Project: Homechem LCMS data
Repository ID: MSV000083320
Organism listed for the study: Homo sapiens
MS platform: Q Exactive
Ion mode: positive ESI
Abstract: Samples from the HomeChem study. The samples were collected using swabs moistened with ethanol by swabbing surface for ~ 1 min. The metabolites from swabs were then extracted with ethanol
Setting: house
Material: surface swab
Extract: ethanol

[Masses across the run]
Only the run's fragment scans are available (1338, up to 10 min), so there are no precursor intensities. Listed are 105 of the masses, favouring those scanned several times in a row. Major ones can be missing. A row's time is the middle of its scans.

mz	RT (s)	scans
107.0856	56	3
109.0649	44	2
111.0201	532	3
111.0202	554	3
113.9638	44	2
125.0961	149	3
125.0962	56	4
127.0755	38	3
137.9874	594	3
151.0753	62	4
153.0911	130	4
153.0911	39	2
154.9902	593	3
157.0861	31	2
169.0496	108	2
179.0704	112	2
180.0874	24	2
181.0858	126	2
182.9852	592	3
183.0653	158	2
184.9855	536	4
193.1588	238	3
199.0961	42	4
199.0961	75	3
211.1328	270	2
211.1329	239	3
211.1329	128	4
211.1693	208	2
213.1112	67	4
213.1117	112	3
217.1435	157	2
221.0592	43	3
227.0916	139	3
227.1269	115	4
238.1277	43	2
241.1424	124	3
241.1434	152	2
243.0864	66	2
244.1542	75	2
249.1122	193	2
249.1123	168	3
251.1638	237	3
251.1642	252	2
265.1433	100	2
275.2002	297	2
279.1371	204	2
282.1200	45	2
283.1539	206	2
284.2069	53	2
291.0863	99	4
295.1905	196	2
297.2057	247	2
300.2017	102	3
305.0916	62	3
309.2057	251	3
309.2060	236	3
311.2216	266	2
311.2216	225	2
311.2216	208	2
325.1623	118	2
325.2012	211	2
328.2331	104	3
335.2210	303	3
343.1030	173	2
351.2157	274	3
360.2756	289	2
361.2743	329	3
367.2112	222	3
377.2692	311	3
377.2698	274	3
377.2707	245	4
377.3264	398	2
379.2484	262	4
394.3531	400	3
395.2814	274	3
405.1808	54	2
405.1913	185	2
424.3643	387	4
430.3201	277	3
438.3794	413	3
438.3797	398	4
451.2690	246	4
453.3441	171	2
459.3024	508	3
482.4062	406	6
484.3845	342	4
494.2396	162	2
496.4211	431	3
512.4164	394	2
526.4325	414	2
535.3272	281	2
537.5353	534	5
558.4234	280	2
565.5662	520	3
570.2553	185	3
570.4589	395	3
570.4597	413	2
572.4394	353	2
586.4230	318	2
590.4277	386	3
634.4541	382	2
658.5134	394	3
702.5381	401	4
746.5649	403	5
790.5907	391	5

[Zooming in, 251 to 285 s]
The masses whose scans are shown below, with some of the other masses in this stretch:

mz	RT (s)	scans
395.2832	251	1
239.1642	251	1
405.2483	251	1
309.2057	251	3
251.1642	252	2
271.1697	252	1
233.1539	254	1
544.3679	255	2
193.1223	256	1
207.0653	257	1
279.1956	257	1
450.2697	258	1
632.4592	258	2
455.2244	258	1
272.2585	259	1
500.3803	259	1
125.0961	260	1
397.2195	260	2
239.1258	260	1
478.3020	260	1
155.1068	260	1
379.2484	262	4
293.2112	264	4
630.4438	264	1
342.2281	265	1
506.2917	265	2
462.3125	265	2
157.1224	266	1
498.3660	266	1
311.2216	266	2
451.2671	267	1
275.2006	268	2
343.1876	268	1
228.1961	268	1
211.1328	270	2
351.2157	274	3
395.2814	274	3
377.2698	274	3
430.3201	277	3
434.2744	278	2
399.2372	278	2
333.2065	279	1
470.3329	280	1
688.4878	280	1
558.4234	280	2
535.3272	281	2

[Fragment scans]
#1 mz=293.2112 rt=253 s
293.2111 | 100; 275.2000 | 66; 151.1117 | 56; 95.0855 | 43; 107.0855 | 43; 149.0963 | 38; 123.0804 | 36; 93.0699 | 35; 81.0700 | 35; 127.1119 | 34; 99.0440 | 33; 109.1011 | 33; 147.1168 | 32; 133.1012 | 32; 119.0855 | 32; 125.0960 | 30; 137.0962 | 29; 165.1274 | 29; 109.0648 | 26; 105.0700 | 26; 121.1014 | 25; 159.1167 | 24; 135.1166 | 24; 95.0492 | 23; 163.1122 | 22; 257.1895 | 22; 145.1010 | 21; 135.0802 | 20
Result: Composition C18H29O3+; not identified further.
Fragment ions:
  293.2111 C18H29O3+ (precursor)
  275.2000 C18H27O2+ (H2O lost)
  257.1895 C18H25O+ (2 H2O lost)
  165.1274 C11H17O+
  163.1122 C11H15O+
  159.1167 C12H15+
  151.1117 C10H15O+
  149.0963 C10H13O+
  147.1168 C11H15+
  145.1010 C11H13+
  137.0962 C9H13O+
  135.1166 C10H15+
  135.0802 C9H11O+
  133.1012 C10H13+
  127.1119 C8H15O+
  125.0960 C8H13O+
  123.0804 C8H11O+
  121.1014 C9H13+
  119.0855 C9H11+
  109.1011 C8H13+
  109.0648 C7H9O+
  107.0855 C8H11+
  105.0700 C8H9+
  99.0440 C5H7O2+
  95.0855 C7H11+
  95.0492 C6H7O+
  93.0699 C7H9+
  81.0700 C6H9+

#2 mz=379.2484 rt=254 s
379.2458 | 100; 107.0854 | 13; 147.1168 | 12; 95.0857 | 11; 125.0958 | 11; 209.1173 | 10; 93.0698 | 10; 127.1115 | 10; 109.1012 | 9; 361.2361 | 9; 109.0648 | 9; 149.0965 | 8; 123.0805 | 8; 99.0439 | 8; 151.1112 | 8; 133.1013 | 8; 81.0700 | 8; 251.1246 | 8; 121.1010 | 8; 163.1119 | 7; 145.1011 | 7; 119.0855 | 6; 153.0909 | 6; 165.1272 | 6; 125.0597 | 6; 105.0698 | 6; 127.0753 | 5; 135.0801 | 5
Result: Composition C22H35O5+; not identified further.
Fragment ions:
  379.2458 C22H35O5+ (precursor)
  361.2361 C22H33O4+ (H2O lost)
  209.1173 C12H17O3+
  165.1272 C11H17O+
  163.1119 C11H15O+
  153.0909 C9H13O2+
  151.1112 C10H15O+
  149.0965 C10H13O+
  147.1168 C11H15+
  145.1011 C11H13+
  135.0801 C9H11O+
  133.1013 C10H13+
  127.1115 C8H15O+
  127.0753 C7H11O2+
  125.0958 C8H13O+
  125.0597 C7H9O2+
  123.0805 C8H11O+
  121.1010 C9H13+
  119.0855 C9H11+
  109.1012 C8H13+
  109.0648 C7H9O+
  107.0854 C8H11+
  105.0698 C8H9+
  99.0439 C5H7O2+
  95.0857 C7H11+
  93.0698 C7H9+
  81.0700 C6H9+

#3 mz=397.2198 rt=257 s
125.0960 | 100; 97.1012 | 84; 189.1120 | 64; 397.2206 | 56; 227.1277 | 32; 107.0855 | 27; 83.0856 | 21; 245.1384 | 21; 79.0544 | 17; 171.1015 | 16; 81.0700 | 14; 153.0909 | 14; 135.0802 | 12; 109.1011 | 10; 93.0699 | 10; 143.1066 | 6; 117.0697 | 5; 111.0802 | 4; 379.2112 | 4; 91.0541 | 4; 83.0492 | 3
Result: Tentative composition C19H34NaO7+. Another ion of the same compound would help confirm this.
Fragment ions:
  397.2206 C19H34NaO7+ (precursor)
  245.1384 C12H21O5+
  227.1277 C12H19O4+
  189.1120 C9H17O4+
  171.1015 C9H15O3+
  153.0909 C9H13O2+
  143.1066 C8H15O2+
  135.0802 C9H11O+
  125.0960 C8H13O+
  117.0697 C9H9+
  109.1011 C8H13+
  107.0855 C8H11+
  97.1012 C7H13+
  93.0699 C7H9+
  83.0856 C6H11+
  81.0700 C6H9+
  79.0544 C6H7+

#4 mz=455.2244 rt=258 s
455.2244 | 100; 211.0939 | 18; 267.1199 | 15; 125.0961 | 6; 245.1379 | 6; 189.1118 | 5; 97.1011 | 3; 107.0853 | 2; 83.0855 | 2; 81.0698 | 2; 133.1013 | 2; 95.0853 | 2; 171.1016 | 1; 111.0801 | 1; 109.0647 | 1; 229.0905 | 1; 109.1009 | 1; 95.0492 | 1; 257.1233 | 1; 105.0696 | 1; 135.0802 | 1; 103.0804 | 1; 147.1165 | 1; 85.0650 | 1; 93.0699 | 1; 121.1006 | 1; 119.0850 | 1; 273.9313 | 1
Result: Tentative composition C21H36NaO9+.
Fragment ions:
  455.2244 C21H36NaO9+ (precursor)
  267.1199 C12H20NaO5+
  257.1233 C9H21O8+
  245.1379 C12H21O5+
  211.0939 C9H16NaO4+
  189.1118 C9H17O4+
  171.1016 C9H15O3+
  147.1165 C11H15+
  135.0802 C9H11O+
  133.1013 C10H13+
  125.0961 C8H13O+
  121.1006 C9H13+
  119.0850 C9H11+
  111.0801 C7H11O+
  109.1009 C8H13+
  109.0647 C7H9O+
  107.0853 C8H11+
  105.0696 C8H9+
  97.1011 C7H13+
  95.0853 C7H11+
  95.0492 C6H7O+
  93.0699 C7H9+
  85.0650 C5H9O+
  83.0855 C6H11+
  81.0698 C6H9+

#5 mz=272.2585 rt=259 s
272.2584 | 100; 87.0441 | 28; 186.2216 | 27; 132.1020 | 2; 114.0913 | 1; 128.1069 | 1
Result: Likely 3-carboxypropyl-decyl-dimethylazanium, CCCCCCCCCC[N+](C)(C)CCCC(=O)O or a close isomer (C16H34NO2, [M]+). Class: Fatty Acyls.
Fragment ions:
  272.2584 C16H34NO2+ (precursor)
  186.2216 C12H28N+ (C4H6O2 lost)
  132.1020 C6H14NO2+
  114.0913 C6H12NO+
  87.0441 C4H7O2+

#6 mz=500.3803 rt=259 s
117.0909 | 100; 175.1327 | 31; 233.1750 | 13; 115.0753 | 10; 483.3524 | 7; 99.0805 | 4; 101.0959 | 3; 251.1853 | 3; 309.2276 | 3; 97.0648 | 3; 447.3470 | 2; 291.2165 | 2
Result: Likely PPG (8), CC(O)COC(C)COC(C)COC(C)COC(C)COC(C)COC(C)COC(C)CO (C24H50O9, [M+NH4]+). Class: Organooxygen compounds.
Possible structures for C24H50O9 [M+NH4]+ (probability):
  PPG (8), CC(O)COC(C)COC(C)COC(C)COC(C)COC(C)COC(C)COC(C)CO, p=0.77
  OCCCOCCCOCCCOCCCOCCCOCCCOCCCOCCCO, p=0.05
  CC(O)COC(C)COC(C)COC(C)COCC(C)OCC(C)OCC(C)OCC(C)O, p=0.04
  other, p=0.14
Fragment ions:
  483.3524 C24H51O9+ (NH3 lost)
  233.1750 C12H25O4+
  175.1327 C9H19O3+
  117.0909 C6H13O2+
  115.0753 C6H11O2+
  99.0805 C6H11O+

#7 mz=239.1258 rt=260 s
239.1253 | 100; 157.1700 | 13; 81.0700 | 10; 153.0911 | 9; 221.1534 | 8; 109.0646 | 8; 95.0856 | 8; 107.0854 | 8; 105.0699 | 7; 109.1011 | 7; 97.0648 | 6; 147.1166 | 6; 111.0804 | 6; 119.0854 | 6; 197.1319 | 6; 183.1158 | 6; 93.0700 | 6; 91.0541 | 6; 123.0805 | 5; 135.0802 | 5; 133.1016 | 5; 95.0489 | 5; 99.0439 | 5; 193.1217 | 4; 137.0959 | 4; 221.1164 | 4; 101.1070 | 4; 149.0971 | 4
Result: Likely formula C11H20O4 ([M+Na]+, ion C11H20NaO4+). Another ion of the same compound would help confirm this.
Fragment ions:
  239.1253 C11H20NaO4+ (precursor)
  153.0911 C9H13O2+
  149.0971 C10H13O+
  147.1166 C11H15+
  137.0959 C9H13O+
  135.0802 C9H11O+
  133.1016 C10H13+
  123.0805 C8H11O+
  119.0854 C9H11+
  111.0804 C7H11O+
  109.1011 C8H13+
  109.0646 C7H9O+
  107.0854 C8H11+
  105.0699 C8H9+
  99.0439 C5H7O2+
  97.0648 C6H9O+
  95.0856 C7H11+
  95.0489 C6H7O+
  93.0700 C7H9+
  91.0541 C7H7+
  81.0700 C6H9+

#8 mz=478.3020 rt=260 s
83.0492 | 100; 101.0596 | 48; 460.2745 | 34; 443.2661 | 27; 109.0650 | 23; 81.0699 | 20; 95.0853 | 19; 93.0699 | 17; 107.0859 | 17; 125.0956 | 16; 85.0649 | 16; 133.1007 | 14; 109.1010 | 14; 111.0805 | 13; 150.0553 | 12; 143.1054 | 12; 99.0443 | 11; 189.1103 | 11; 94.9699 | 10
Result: Likely formula C23H40O9 ([M+NH4]+, ion C23H44NO9+).
Fragment ions:
  150.0553 C8H8NO2+
  133.1007 C10H13+
  125.0956 C8H13O+
  111.0805 C7H11O+
  109.1010 C8H13+
  109.0650 C7H9O+
  107.0859 C8H11+
  101.0596 C5H9O2+
  99.0443 C5H7O2+
  95.0853 C7H11+
  93.0699 C7H9+
  85.0649 C5H9O+
  83.0492 C5H7O+
  81.0699 C6H9+

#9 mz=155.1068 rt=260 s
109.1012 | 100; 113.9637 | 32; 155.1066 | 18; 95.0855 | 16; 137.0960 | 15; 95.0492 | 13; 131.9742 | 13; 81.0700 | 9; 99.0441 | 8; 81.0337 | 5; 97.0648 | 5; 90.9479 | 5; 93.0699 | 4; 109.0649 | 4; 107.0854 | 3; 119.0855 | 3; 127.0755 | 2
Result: Likely formula C9H14O2 ([M+H]+, ion C9H15O2+).
Possible structures for C9H14O2 [M+H]+ (probability):
  4-Oxo-2-nonenal, CCCCCC(=O)C=CC=O, p=0.06
  5-pentyl-3H-furan-2-one, CCCCCC1=CCC(=O)O1, p=0.06
  2-propan-2-ylcyclohexane-1,4-dione, CC(C)C1CC(=O)CCC1=O, p=0.03
  other, p=0.85
Fragment ions:
  155.1066 C9H15O2+ (precursor)
  137.0960 C9H13O+ (H2O lost)
  109.1012 C8H13+ (CH2O2 lost)
  109.0649 C7H9O+ (C2H6O lost)
  99.0441 C5H7O2+ (C4H8 lost)
  97.0648 C6H9O+ (C3H6O lost)
  95.0855 C7H11+ (C2H4O2 lost)
  95.0492 C6H7O+ (C3H8O lost)
  93.0699 C7H9+ (C2H6O2 lost)
  81.0700 C6H9+ (C3H6O2 lost)
  81.0337 C5H5O+ (C4H10O lost)

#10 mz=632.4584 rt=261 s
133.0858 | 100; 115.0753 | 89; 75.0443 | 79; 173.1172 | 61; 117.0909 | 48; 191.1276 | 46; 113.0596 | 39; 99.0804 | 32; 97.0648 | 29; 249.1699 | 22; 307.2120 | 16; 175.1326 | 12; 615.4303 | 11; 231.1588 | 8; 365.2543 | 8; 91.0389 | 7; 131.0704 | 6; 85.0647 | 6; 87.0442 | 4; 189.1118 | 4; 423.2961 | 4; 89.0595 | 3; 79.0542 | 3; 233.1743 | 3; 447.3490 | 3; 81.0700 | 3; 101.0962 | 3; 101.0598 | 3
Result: [M+NH4]+ of C30H62O12; a weak lead is CC(O)COC(C)COC(C)COC(COCC(C)OCC(C)OC(C)CO)COCC(C)OCC(C)OC(C)CO or something close to it.
Fragment ions:
  615.4303 C30H63O12+ (NH3 lost)
  307.2120 C15H31O6+
  249.1699 C12H25O5+
  231.1588 C12H23O4+
  191.1276 C9H19O4+
  175.1326 C9H19O3+
  173.1172 C9H17O3+
  133.0858 C6H13O3+
  131.0704 C6H11O3+
  117.0909 C6H13O2+
  115.0753 C6H11O2+
  113.0596 C6H9O2+
  99.0804 C6H11O+
  97.0648 C6H9O+
  91.0389 C3H7O3+
  85.0647 C5H9O+
  75.0443 C3H7O2+

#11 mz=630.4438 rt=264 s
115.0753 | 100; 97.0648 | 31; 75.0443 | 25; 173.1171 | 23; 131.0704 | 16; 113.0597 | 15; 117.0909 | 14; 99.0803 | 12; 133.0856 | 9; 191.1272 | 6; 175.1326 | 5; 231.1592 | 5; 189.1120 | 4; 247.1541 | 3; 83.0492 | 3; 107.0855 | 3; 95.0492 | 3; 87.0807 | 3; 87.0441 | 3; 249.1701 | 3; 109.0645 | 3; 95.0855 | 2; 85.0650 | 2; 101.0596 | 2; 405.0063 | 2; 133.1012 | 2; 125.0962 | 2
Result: Likely formula C30H60O12 ([M+NH4]+, ion C30H64NO12+).
Fragment ions:
  231.1592 C12H23O4+
  191.1272 C9H19O4+
  189.1120 C9H17O4+
  175.1326 C9H19O3+
  173.1171 C9H17O3+
  133.0856 C6H13O3+
  131.0704 C6H11O3+
  117.0909 C6H13O2+
  115.0753 C6H11O2+
  113.0597 C6H9O2+
  99.0803 C6H11O+
  97.0648 C6H9O+
  75.0443 C3H7O2+

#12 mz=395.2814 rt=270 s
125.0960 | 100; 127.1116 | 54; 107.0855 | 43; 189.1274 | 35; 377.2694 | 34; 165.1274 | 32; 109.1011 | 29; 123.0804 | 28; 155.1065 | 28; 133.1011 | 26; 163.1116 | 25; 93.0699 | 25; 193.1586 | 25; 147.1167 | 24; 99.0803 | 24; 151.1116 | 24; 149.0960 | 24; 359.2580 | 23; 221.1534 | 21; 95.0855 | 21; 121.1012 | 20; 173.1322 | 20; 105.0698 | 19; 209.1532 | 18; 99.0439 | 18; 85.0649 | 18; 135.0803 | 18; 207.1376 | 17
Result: Low-mass fragments fit 173.1322 C13H17+, 165.1274 C11H17O+, 163.1116 C11H15O+, 155.1065 C9H15O2+, 151.1116 C10H15O+, 149.0960 C10H13O+, 147.1167 C11H15+, 135.0803 C9H11O+, 133.1011 C10H13+, 127.1116 C8H15O+, 125.0960 C8H13O+, 123.0804 C8H11O+, 121.1012 C9H13+, 109.1011 C8H13+, 107.0855 C8H11+, 105.0698 C8H9+, 99.0803 C6H11O+, 99.0439 C5H7O2+, 95.0855 C7H11+, 93.0699 C7H9+, 85.0649 C5H9O+.

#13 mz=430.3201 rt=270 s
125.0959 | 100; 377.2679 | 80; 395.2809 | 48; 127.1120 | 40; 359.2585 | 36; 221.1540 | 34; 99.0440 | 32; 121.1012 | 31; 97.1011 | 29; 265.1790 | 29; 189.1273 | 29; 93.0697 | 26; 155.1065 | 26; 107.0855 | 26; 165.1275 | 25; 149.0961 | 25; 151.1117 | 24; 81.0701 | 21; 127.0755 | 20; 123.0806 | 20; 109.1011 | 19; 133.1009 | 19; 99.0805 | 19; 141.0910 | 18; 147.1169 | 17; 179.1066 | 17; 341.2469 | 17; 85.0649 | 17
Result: Low-mass fragments fit 165.1275 C11H17O+, 155.1065 C9H15O2+, 151.1117 C10H15O+, 149.0961 C10H13O+, 147.1169 C11H15+, 141.0910 C8H13O2+, 133.1009 C10H13+, 127.1120 C8H15O+, 127.0755 C7H11O2+, 125.0959 C8H13O+, 123.0806 C8H11O+, 121.1012 C9H13+, 109.1011 C8H13+, 107.0855 C8H11+, 99.0805 C6H11O+, 99.0440 C5H7O2+, 97.1011 C7H13+, 93.0697 C7H9+, 85.0649 C5H9O+, 81.0701 C6H9+.

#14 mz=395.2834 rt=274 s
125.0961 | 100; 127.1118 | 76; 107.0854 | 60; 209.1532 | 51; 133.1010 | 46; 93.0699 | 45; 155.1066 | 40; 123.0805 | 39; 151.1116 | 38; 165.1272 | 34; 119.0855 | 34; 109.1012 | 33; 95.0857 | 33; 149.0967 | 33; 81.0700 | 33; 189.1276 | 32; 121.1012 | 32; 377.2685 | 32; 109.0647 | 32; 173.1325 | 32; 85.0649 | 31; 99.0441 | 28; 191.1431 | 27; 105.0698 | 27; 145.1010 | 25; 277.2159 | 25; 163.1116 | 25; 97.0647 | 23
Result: Low-mass fragments fit 173.1325 C13H17+, 165.1272 C11H17O+, 163.1116 C11H15O+, 155.1066 C9H15O2+, 151.1116 C10H15O+, 149.0967 C10H13O+, 145.1010 C11H13+, 133.1010 C10H13+, 127.1118 C8H15O+, 125.0961 C8H13O+, 123.0805 C8H11O+, 121.1012 C9H13+, 119.0855 C9H11+, 109.1012 C8H13+, 109.0647 C7H9O+, 107.0854 C8H11+, 105.0698 C8H9+, 99.0441 C5H7O2+, 97.0647 C6H9O+, 95.0857 C7H11+, 93.0699 C7H9+, 85.0649 C5H9O+, 81.0700 C6H9+. Ranked ion formulas (unconfirmed): C20H43O5S+, score 0.11.

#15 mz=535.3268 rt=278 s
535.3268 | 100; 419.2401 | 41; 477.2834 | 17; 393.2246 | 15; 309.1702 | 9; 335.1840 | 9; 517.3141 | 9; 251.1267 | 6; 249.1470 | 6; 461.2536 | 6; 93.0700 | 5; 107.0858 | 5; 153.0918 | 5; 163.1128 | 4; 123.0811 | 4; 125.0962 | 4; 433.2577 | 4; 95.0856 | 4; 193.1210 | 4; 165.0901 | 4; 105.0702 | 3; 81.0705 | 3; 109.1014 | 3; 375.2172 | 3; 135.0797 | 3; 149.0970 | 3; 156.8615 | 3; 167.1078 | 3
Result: Low-mass fragments fit 125.0962 C8H13O+, 123.0811 C8H11O+, 109.1014 C8H13+, 107.0858 C8H11+, 105.0702 C8H9+, 95.0856 C7H11+, 93.0700 C7H9+, 81.0705 C6H9+.

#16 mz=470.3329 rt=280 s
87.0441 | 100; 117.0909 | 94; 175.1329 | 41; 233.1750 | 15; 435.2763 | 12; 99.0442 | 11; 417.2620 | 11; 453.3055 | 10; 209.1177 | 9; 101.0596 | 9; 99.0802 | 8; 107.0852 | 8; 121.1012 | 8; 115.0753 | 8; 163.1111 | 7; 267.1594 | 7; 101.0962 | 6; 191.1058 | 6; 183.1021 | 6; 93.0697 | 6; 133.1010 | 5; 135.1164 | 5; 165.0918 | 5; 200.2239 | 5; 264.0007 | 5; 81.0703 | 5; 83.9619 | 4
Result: Likely formula C22H44O9 ([M+NH4]+, ion C22H48NO9+).
Fragment ions:
  453.3055 C22H45O9+ (NH3 lost)
  233.1750 C12H25O4+
  209.1177 C12H17O3+
  191.1058 C12H15O2+
  183.1021 C10H15O3+
  175.1329 C9H19O3+
  165.0918 C10H13O2+
  163.1111 C11H15O+
  135.1164 C10H15+
  133.1010 C10H13+
  121.1012 C9H13+
  117.0909 C6H13O2+
  115.0753 C6H11O2+
  107.0852 C8H11+
  101.0962 C6H13O+
  101.0596 C5H9O2+
  99.0802 C6H11O+
  99.0442 C5H7O2+
  93.0697 C7H9+
  87.0441 C4H7O2+
  81.0703 C6H9+

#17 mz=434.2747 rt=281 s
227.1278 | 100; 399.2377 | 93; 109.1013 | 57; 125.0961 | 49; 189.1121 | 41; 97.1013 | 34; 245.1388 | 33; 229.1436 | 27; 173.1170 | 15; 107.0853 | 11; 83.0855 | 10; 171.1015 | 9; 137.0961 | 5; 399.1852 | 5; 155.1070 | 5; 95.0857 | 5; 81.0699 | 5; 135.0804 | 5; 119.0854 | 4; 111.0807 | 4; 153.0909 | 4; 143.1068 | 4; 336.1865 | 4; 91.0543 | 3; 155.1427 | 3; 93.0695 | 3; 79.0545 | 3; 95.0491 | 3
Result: Likely formula C21H36O8 ([M+NH4]+, ion C21H40NO8+).
Fragment ions:
  399.2377 C21H35O7+ (H2O + NH3 lost)
  245.1388 C12H21O5+
  229.1436 C12H21O4+
  227.1278 C12H19O4+
  189.1121 C9H17O4+
  173.1170 C9H17O3+
  171.1015 C9H15O3+
  155.1070 C9H15O2+
  153.0909 C9H13O2+
  143.1068 C8H15O2+
  137.0961 C9H13O+
  135.0804 C9H11O+
  125.0961 C8H13O+
  119.0854 C9H11+
  111.0807 C7H11O+
  109.1013 C8H13+
  107.0853 C8H11+
  97.1013 C7H13+
  95.0857 C7H11+
  83.0855 C6H11+
  81.0699 C6H9+

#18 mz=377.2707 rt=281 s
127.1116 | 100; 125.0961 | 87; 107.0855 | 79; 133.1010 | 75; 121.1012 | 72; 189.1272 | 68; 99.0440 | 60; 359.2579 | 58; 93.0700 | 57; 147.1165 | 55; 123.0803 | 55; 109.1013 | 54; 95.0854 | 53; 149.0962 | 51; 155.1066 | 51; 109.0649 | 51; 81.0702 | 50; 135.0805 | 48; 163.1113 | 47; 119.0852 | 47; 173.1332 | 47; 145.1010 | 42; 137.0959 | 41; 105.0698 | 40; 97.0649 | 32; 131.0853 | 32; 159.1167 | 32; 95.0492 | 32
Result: Low-mass fragments fit 173.1332 C13H17+, 159.1167 C12H15+, 155.1066 C9H15O2+, 149.0962 C10H13O+, 147.1165 C11H15+, 145.1010 C11H13+, 137.0959 C9H13O+, 135.0805 C9H11O+, 133.1010 C10H13+, 131.0853 C10H11+, 127.1116 C8H15O+, 125.0961 C8H13O+, 123.0803 C8H11O+, 121.1012 C9H13+, 119.0852 C9H11+, 109.1013 C8H13+, 109.0649 C7H9O+, 107.0855 C8H11+, 105.0698 C8H9+, 99.0440 C5H7O2+, 97.0649 C6H9O+, 95.0854 C7H11+, 95.0492 C6H7O+, 93.0700 C7H9+, 81.0702 C6H9+. Ranked ion formulas (unconfirmed): C20H41O4S+, score 0.12.

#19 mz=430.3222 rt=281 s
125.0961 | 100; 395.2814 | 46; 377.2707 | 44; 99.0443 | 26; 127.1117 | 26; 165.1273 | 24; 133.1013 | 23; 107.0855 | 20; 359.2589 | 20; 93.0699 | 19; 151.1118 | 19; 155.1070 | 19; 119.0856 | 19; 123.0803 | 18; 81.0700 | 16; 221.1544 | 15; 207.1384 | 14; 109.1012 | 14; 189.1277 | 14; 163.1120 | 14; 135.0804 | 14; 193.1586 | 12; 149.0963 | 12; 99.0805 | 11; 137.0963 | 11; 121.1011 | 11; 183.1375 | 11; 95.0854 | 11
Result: Low-mass fragments fit 165.1273 C11H17O+, 163.1120 C11H15O+, 155.1070 C9H15O2+, 151.1118 C10H15O+, 149.0963 C10H13O+, 137.0963 C9H13O+, 135.0804 C9H11O+, 133.1013 C10H13+, 127.1117 C8H15O+, 125.0961 C8H13O+, 123.0803 C8H11O+, 121.1011 C9H13+, 119.0856 C9H11+, 109.1012 C8H13+, 107.0855 C8H11+, 99.0805 C6H11O+, 99.0443 C5H7O2+, 95.0854 C7H11+, 93.0699 C7H9+, 81.0700 C6H9+.

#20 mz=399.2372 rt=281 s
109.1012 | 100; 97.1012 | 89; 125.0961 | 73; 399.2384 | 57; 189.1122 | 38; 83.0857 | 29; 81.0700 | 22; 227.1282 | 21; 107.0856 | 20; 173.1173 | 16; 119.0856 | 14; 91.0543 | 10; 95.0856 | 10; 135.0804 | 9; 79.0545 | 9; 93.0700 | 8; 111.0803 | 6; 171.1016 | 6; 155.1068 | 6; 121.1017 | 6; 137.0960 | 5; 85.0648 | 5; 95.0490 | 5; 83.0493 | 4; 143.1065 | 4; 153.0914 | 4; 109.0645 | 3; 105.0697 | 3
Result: Elutes with scan 17, and the two masses fit one molecule, C21H36O8, as [M+NH4]+ there and [M+H-H2O]+ here. So this ion is probably C21H35O7+.
Fragment ions:
  399.2384 C21H35O7+ (precursor)
  227.1282 C12H19O4+
  189.1122 C9H17O4+
  173.1173 C9H17O3+
  171.1016 C9H15O3+
  155.1068 C9H15O2+
  137.0960 C9H13O+
  135.0804 C9H11O+
  125.0961 C8H13O+
  121.1017 C9H13+
  119.0856 C9H11+
  111.0803 C7H11O+
  109.1012 C8H13+
  107.0856 C8H11+
  97.1012 C7H13+
  95.0856 C7H11+
  95.0490 C6H7O+
  93.0700 C7H9+
  91.0543 C7H7+
  85.0648 C5H9O+
  83.0857 C6H11+
  83.0493 C5H7O+
  81.0700 C6H9+
  79.0545 C6H7+

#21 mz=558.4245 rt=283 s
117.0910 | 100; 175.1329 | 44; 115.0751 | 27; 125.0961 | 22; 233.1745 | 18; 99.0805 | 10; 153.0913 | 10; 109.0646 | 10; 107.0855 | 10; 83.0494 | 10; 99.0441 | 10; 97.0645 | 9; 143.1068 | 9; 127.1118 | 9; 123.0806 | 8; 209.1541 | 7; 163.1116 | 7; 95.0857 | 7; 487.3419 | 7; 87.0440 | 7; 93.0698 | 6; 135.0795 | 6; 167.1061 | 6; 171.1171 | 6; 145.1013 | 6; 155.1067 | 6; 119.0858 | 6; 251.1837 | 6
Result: Likely PPG (9), CC(O)COC(C)COC(C)COC(C)COC(C)COC(C)COC(C)COC(C)COC(C)CO (C27H56O10, [M+NH4]+).
Possible structures for C27H56O10 [M+NH4]+ (probability):
  PPG (9), CC(O)COC(C)COC(C)COC(C)COC(C)COC(C)COC(C)COC(C)COC(C)CO, p=0.80
  other, p=0.20
Fragment ions:
  233.1745 C12H25O4+
  209.1541 C13H21O2+
  175.1329 C9H19O3+
  171.1171 C13H15+
  167.1061 C10H15O2+
  163.1116 C11H15O+
  155.1067 C9H15O2+
  153.0913 C9H13O2+
  145.1013 C11H13+
  143.1068 C8H15O2+
  135.0795 C9H11O+
  127.1118 C8H15O+
  125.0961 C8H13O+
  123.0806 C8H11O+
  119.0858 C9H11+
  117.0910 C6H13O2+
  115.0751 C6H11O2+
  109.0646 C7H9O+
  107.0855 C8H11+
  99.0805 C6H11O+
  99.0441 C5H7O2+
  97.0645 C6H9O+
  95.0857 C7H11+
  93.0698 C7H9+
  87.0440 C4H7O2+
  83.0494 C5H7O+

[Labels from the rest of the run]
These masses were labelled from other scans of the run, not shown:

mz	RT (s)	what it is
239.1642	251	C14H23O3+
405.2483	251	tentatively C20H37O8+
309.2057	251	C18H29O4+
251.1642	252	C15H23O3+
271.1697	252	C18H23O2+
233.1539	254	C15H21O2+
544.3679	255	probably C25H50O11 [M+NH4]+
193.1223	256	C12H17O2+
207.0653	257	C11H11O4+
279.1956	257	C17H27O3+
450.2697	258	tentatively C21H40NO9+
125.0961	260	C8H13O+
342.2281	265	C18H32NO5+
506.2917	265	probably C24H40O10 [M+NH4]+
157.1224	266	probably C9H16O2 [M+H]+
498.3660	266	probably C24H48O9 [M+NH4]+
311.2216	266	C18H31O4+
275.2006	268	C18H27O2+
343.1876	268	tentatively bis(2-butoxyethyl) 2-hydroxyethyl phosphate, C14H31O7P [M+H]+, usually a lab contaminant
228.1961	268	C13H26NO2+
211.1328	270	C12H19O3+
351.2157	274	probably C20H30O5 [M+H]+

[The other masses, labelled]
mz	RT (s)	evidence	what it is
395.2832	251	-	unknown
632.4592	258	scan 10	tentatively CC(O)COC(C)COC(C)COC(COCC(C)OCC(C)OC(C)CO)COCC(C)OCC(C)OC(C)CO or an isomer, C30H62O12 [M+NH4]+, usually a lab contaminant
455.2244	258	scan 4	tentatively C21H36NaO9+
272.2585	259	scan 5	likely 3-carboxypropyl-decyl-dimethylazanium or an isomer, C16H34NO2 [M]+, usually a lab contaminant
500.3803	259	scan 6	likely PPG (8), C24H50O9 [M+NH4]+, usually a lab contaminant
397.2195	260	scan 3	tentatively C19H34NaO7+
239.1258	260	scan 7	probably C11H20O4 [M+Na]+
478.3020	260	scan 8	probably C23H40O9 [M+NH4]+
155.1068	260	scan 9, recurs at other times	probably C9H14O2 [M+H]+ (perhaps background, or a peak's tail)
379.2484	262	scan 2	C22H35O5+
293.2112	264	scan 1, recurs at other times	C18H29O3+ (perhaps background, or a peak's tail)
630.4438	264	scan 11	probably C30H60O12 [M+NH4]+
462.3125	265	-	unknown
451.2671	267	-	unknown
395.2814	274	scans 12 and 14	unknown
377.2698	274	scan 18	unknown
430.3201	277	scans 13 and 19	unknown
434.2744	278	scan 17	probably C21H36O8 [M+NH4]+
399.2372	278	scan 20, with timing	probably [M+H-H2O]+ of the molecule that gives 434.2744 (C21H36O8)
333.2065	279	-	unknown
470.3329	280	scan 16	probably C22H44O9 [M+NH4]+
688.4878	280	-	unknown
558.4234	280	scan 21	likely PPG (9), C27H56O10 [M+NH4]+, usually a lab contaminant
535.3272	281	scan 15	unknown

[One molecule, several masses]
- At 278 s, 2 masses probably come from one molecule, C21H36O8: 434.2744 [M+NH4]+ and 399.2372 [M+H-H2O]+.